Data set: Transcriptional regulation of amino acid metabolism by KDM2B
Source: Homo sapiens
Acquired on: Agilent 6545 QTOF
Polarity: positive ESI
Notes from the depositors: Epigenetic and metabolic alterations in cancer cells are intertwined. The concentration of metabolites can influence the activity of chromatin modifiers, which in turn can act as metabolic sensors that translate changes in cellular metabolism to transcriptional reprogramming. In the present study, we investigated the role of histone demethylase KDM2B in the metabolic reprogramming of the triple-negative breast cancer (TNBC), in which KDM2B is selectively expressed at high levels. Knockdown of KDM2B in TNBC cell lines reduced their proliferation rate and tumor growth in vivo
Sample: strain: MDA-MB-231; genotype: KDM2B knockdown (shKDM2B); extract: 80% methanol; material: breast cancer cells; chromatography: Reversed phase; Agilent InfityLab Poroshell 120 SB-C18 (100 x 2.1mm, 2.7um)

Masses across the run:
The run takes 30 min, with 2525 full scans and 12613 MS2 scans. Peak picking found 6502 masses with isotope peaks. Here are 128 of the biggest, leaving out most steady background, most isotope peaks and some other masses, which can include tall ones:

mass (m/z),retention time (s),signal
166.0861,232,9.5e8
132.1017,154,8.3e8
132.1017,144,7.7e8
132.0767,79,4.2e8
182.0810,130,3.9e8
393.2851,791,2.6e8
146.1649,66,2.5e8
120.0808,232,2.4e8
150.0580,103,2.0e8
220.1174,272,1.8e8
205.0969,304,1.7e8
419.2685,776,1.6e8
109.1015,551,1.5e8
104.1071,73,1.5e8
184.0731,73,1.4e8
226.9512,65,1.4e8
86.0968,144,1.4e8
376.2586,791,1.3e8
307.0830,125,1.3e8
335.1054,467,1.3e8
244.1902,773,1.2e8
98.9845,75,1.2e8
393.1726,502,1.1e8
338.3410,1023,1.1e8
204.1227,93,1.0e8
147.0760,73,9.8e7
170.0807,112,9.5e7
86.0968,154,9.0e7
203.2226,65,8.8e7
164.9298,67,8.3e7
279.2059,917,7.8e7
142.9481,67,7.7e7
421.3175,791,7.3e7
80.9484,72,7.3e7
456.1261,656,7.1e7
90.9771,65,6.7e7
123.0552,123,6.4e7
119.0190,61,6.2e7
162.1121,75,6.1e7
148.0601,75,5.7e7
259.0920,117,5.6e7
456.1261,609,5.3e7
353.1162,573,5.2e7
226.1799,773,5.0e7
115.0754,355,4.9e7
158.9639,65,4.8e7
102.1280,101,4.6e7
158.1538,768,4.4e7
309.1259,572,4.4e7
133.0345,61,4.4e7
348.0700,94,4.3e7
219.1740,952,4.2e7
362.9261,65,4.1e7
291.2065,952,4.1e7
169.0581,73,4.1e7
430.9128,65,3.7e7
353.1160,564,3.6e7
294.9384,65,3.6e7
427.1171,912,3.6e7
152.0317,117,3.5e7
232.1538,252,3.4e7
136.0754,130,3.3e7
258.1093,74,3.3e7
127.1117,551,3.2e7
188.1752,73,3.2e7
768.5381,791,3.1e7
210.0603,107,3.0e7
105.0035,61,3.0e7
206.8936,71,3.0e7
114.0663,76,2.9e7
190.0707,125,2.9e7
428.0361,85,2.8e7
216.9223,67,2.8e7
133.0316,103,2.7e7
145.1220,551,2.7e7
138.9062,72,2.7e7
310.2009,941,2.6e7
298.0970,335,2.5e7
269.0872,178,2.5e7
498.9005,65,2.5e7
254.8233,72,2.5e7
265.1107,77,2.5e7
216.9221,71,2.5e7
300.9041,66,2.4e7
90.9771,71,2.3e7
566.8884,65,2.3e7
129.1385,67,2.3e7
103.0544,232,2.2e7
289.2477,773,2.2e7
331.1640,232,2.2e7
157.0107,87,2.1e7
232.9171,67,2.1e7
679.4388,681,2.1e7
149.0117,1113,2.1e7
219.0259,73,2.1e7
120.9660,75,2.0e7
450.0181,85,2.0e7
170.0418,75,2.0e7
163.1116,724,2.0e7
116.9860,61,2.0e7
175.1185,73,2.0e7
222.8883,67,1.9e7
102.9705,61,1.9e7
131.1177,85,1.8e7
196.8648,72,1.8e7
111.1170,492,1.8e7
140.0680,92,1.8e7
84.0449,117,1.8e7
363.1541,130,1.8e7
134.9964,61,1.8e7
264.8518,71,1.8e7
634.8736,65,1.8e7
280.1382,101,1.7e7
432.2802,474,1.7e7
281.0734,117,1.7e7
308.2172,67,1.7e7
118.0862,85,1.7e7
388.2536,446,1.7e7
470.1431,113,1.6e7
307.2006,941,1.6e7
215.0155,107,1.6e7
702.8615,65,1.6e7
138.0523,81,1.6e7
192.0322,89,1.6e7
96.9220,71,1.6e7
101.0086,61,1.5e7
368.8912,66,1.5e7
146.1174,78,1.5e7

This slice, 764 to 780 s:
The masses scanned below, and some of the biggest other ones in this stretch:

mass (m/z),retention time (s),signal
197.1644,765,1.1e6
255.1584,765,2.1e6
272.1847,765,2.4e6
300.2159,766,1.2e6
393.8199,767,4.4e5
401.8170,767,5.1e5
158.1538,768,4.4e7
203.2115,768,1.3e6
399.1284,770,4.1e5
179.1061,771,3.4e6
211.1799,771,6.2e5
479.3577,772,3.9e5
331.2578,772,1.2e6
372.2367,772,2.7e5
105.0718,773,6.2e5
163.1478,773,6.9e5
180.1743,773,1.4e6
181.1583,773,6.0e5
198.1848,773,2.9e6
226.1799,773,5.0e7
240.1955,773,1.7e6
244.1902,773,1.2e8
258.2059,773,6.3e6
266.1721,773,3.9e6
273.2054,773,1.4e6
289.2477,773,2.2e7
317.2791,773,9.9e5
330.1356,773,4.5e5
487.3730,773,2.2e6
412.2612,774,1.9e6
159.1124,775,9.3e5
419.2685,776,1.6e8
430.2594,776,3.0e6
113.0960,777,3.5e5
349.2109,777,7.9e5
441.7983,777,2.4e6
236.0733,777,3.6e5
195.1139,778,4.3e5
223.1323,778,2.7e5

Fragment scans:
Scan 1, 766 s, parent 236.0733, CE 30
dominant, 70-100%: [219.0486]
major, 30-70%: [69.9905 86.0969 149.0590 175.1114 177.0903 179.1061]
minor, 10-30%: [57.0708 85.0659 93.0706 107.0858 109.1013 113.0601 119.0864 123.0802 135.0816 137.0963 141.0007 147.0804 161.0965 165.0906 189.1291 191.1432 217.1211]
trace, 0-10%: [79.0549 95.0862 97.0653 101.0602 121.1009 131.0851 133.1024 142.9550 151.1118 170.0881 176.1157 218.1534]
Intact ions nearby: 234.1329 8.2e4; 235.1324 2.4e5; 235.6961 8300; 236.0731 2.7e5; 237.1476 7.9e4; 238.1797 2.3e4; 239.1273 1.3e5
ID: C12H14NO2S+; most likely C12H10O2S as [M+NH4]+. No structure assigned.

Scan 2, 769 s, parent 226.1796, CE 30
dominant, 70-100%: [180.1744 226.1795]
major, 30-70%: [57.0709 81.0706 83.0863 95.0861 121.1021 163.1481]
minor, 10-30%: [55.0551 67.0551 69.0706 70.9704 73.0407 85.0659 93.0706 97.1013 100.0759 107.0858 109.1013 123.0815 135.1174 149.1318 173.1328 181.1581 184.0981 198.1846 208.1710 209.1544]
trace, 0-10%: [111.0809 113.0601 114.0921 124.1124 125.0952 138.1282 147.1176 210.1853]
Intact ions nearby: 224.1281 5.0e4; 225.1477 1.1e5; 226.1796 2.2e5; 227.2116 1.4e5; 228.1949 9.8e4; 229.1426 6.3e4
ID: The ion is C13H24NO2+. May be an in-source fragment. Estimated probability 1.00.
Annotated peaks: 55.0551 = C4H7+; 57.0709 = C4H9+; 67.0551 = C5H7+; 69.0706 = C5H9+; 81.0706 = C6H9+; 83.0863 = C6H11+; 85.0659 = C5H9O+; 93.0706 = C7H9+; 95.0861 = C7H11+; 97.1013 = C7H13+; 100.0759 = C5H10NO+; 107.0858 = C8H11+; 109.1013 = C8H13+; 111.0809 = C7H11O+; 113.0601 = C6H9O2+; 114.0921 = C6H12NO+; 121.1021 = C9H13+; 123.0815 = C8H11O+; 124.1124 = C8H14N+; 135.1174 = C10H15+ (loss of C3H9NO2); 138.1282 = C9H16N+ (loss of C4H8O2); 147.1176 = C11H15+; 163.1481 = C12H19+ (loss of CH5NO2); 173.1328 = C13H17+ (loss of 2 H2O + NH3); 180.1744 = C12H22N+ (loss of CH2O2); 208.1710 = C13H22NO+ (loss of H2O); 209.1544 = C13H21O2+ (loss of NH3); 226.1795 = precursor

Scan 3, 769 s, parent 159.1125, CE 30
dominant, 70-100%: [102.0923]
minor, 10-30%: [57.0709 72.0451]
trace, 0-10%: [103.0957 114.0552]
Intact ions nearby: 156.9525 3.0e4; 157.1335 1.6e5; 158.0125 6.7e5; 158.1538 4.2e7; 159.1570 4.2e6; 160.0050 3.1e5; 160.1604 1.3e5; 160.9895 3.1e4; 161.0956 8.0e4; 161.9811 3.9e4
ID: C7H15N2O2+; most likely C7H14N2O2 as [M+H]+. No structure assigned. Estimated probability 0.92.
Annotated peaks: 57.0709 = C4H9+; 72.0451 = C3H6NO+ (loss of C4H9NO); 102.0923 = C5H12NO+ (loss of C2H3NO); 114.0552 = C5H8NO2+ (loss of C2H7N)

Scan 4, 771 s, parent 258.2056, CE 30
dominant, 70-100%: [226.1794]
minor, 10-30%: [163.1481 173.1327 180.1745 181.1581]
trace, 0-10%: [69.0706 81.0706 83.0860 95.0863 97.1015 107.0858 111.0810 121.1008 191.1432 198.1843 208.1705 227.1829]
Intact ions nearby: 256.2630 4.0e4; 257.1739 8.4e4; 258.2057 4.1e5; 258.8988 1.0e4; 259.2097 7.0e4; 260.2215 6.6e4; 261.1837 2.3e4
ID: C14H28NO3+; most likely C14H27NO3 as [M+H]+. No structure assigned.

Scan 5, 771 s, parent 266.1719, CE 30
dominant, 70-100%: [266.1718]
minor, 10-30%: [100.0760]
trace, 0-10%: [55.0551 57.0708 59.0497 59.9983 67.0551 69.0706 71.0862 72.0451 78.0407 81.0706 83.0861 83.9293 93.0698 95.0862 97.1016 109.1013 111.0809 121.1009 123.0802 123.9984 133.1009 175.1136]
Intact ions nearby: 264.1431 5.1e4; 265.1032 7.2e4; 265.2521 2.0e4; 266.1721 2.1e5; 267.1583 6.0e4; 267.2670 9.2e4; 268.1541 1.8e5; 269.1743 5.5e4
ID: Fragments with one fitting formula: 111.0809 C7H11O+, 109.1013 C8H13+, 100.0760 C5H10NO+, 97.1016 C7H13+, 95.0862 C7H11+, 83.0861 C6H11+, 81.0706 C6H9+, 72.0451 C3H6NO+, 71.0862 C5H11+, 69.0706 C5H9+, 59.0497 C3H7O+. Formula candidates: C13H25NNaO3+, score 0.12. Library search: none.

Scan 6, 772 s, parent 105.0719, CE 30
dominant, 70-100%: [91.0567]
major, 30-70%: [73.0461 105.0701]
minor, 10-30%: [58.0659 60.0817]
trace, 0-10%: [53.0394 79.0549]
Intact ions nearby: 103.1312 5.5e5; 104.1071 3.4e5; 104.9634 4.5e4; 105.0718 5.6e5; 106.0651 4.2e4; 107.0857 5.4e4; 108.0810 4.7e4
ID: Precursor loses CH4O to 73.0461. Fragments with one fitting formula: 79.0549 C6H7+. No formula scored well. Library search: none.

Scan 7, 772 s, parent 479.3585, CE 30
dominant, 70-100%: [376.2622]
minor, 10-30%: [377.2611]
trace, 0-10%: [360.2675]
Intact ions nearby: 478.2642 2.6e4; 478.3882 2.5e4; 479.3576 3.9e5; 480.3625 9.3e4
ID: Formula candidates: C26H47N4O4+, score 0.42. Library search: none.

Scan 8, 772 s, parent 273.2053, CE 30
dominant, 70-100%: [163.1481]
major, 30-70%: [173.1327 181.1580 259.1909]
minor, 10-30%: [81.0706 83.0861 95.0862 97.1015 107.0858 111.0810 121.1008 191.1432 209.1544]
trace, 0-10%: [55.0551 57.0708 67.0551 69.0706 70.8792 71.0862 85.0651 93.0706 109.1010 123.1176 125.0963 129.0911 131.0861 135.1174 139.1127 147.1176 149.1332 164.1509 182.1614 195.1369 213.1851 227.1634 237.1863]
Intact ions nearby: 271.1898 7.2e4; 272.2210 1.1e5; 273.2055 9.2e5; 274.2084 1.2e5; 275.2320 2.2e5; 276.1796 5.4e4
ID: C15H29O4+; most likely C15H28O4 as [M+H]+. No structure assigned. Estimated probability 0.98. Likely class: Fatty Acyls.
Possible structures for C15H28O4 [M+H]+ (probability): Dimethyl brassylate, COC(=O)CCCCCCCCCCCC(=O)OC, p=0.15; not listed, p=0.85
Annotated peaks: 55.0551 = C4H7+; 67.0551 = C5H7+; 69.0706 = C5H9+; 71.0862 = C5H11+; 81.0706 = C6H9+; 83.0861 = C6H11+; 85.0651 = C5H9O+; 93.0706 = C7H9+; 95.0862 = C7H11+; 97.1015 = C7H13+; 107.0858 = C8H11+; 109.1010 = C8H13+; 111.0810 = C7H11O+; 121.1008 = C9H13+; 123.1176 = C9H15+; 125.0963 = C8H13O+; 131.0861 = C10H11+; 135.1174 = C10H15+; 149.1332 = C11H17+; 163.1481 = C12H19+; 173.1327 = C13H17+; 191.1432 = C13H19O+; 209.1544 = C13H21O2+; 213.1851 = C13H25O2+ (loss of C2H4O2); 259.1909 = C14H27O4+ (loss of CH2)

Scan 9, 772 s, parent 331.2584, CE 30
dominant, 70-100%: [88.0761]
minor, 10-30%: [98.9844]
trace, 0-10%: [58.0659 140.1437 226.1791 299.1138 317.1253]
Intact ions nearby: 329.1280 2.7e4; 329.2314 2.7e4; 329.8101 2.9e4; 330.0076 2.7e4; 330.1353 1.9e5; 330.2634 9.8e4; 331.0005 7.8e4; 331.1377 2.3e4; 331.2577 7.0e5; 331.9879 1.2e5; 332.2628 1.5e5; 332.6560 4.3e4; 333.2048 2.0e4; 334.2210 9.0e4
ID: Fragments with one fitting formula: 140.1437 C9H18N+, 88.0761 C4H10NO+. Formula candidates: C17H35N2O4+, score 0.48. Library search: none.

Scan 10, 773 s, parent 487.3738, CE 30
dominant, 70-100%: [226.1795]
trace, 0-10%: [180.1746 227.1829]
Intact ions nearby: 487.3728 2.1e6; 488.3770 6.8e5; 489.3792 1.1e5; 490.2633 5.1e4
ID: The ion is C26H51N2O6+. This ion alone may not settle the call.

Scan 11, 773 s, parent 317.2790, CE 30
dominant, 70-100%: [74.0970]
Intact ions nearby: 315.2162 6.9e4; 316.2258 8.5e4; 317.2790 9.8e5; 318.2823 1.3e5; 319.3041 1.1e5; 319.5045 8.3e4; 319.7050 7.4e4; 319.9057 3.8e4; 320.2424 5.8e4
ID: Ion formula probably C17H37N2O3+. Estimated probability 0.65.
Annotated peaks: 74.0970 = C4H12N+

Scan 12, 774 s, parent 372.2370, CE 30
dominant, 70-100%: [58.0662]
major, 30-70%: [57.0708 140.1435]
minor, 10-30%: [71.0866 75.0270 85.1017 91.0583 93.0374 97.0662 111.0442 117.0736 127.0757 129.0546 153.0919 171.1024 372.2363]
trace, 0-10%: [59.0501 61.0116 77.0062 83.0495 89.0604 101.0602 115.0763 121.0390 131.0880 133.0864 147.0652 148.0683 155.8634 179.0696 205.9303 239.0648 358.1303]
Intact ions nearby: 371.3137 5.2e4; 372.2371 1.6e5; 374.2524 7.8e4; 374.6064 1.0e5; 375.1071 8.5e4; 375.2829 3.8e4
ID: Ion formula probably C19H34NO6+. This ion alone may not settle the call. Estimated probability 0.71.
Annotated peaks: 57.0708 = C4H9+; 59.0501 = C3H7O+; 71.0866 = C5H11+; 83.0495 = C5H7O+; 85.1017 = C6H13+; 89.0604 = C4H9O2+; 101.0602 = C5H9O2+; 111.0442 = C6H7O2+; 115.0763 = C6H11O2+; 127.0757 = C7H11O2+; 129.0546 = C6H9O3+; 133.0864 = C6H13O3+; 147.0652 = C6H11O4+; 153.0919 = C9H13O2+; 171.1024 = C9H15O3+; 372.2363 = precursor

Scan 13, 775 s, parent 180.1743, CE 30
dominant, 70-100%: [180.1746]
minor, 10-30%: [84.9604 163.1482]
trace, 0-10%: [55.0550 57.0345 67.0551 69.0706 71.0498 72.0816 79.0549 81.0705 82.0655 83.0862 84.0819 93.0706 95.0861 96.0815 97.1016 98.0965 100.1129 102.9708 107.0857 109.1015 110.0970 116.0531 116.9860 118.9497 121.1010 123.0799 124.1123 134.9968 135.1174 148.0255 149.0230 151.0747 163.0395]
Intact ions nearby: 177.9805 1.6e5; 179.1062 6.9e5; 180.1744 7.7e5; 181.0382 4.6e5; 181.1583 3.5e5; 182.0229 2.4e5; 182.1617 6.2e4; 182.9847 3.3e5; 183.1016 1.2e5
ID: Elutes with scan 4, whose fragments include this mass, so it may be a piece broken off in the ion source. Without that clue: The ion is C12H22N+. May be an in-source fragment.

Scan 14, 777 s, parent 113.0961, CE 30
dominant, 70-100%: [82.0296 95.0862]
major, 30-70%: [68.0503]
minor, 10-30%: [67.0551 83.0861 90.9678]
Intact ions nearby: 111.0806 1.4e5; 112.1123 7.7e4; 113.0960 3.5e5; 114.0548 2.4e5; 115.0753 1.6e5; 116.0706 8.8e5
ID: C7H13O+; most likely C7H12O as [M+H]+. No structure assigned.

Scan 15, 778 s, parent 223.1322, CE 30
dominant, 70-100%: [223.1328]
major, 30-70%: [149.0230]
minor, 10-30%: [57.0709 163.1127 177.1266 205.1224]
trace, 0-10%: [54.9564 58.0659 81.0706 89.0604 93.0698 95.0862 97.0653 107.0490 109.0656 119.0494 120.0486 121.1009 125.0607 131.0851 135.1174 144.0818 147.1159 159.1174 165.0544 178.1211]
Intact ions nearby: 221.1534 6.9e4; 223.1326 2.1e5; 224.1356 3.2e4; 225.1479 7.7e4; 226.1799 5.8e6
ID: C13H19O3+; most likely C13H18O3 as [M+H]+. No structure assigned. Estimated probability 0.72.
Annotated peaks: 57.0709 = C4H9+; 81.0706 = C6H9+; 93.0698 = C7H9+; 95.0862 = C7H11+; 97.0653 = C6H9O+; 107.0490 = C7H7O+; 109.0656 = C7H9O+; 119.0494 = C8H7O+; 121.1009 = C9H13+; 125.0607 = C7H9O2+ (loss of C6H10O); 131.0851 = C10H11+ (loss of C3H8O3); 135.1174 = C10H15+ (loss of C3H4O3); 159.1174 = C12H15+ (loss of CH2O2 + H2O); 163.1127 = C11H15O+ (loss of C2H4O2); 165.0544 = C9H9O3+ (loss of C4H10); 205.1224 = C13H17O2+ (loss of H2O); 223.1328 = precursor

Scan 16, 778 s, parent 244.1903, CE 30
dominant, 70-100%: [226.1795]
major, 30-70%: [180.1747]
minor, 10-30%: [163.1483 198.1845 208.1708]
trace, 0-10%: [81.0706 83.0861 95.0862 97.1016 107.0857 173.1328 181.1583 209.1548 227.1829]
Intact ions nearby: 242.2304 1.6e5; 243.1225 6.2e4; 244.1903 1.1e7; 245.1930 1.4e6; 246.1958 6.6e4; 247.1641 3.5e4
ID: C13H26NO3+; most likely C13H25NO3 as [M+H]+. No structure assigned.

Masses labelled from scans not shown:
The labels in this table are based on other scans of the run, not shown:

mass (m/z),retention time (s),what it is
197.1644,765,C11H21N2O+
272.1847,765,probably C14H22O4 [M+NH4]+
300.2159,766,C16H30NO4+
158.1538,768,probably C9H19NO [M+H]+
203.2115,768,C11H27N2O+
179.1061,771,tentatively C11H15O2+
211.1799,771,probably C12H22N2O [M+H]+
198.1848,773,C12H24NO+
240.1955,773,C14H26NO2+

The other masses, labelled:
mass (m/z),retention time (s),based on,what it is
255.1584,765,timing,probably [M+H]+ of the molecule that gives 272.1847 (C14H22O4)
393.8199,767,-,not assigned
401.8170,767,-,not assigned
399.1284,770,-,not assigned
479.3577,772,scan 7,not assigned
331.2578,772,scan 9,not assigned
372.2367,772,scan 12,tentatively C19H34NO6+
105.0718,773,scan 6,not assigned
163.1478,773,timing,probably an in-source fragment of the molecule that gives 244.1902 (C13H25NO3)
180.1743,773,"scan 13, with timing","C12H22N+, probably an in-source fragment of the molecule that gives 244.1902 (C13H25NO3)"
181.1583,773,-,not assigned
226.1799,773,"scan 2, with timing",probably [M+H-H2O]+ of the molecule that gives 244.1902 (C13H25NO3)
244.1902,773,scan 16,probably C13H25NO3 [M+H]+
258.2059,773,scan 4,probably C14H27NO3 [M+H]+
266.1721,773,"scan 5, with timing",probably [M+Na]+ of the molecule that gives 244.1902 (C13H25NO3)
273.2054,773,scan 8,probably C15H28O4 [M+H]+
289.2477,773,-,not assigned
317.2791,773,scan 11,tentatively C17H37N2O3+
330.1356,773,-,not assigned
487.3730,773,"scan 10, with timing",probably [2M+H]+ of the molecule that gives 244.1902 (C13H25NO3)
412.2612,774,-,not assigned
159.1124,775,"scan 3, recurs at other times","probably C7H14N2O2 [M+H]+ (perhaps background, or a peak's tail)"
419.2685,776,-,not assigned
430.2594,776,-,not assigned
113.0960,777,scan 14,probably C7H12O [M+H]+
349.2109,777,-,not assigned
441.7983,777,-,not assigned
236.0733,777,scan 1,probably C12H10O2S [M+NH4]+
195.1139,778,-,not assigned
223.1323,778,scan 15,probably C13H18O3 [M+H]+

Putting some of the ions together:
- At 765 s, 2 masses probably come from one molecule, C14H22O4: 272.1847 [M+NH4]+ and 255.1584 [M+H]+.
- At 773 s, 6 masses probably come from one molecule, C13H25NO3: 244.1902 [M+H]+, 266.1721 [M+Na]+, 226.1799 [M+H-H2O]+, 487.3730 [2M+H]+, 163.1478 fragment and 180.1743 fragment.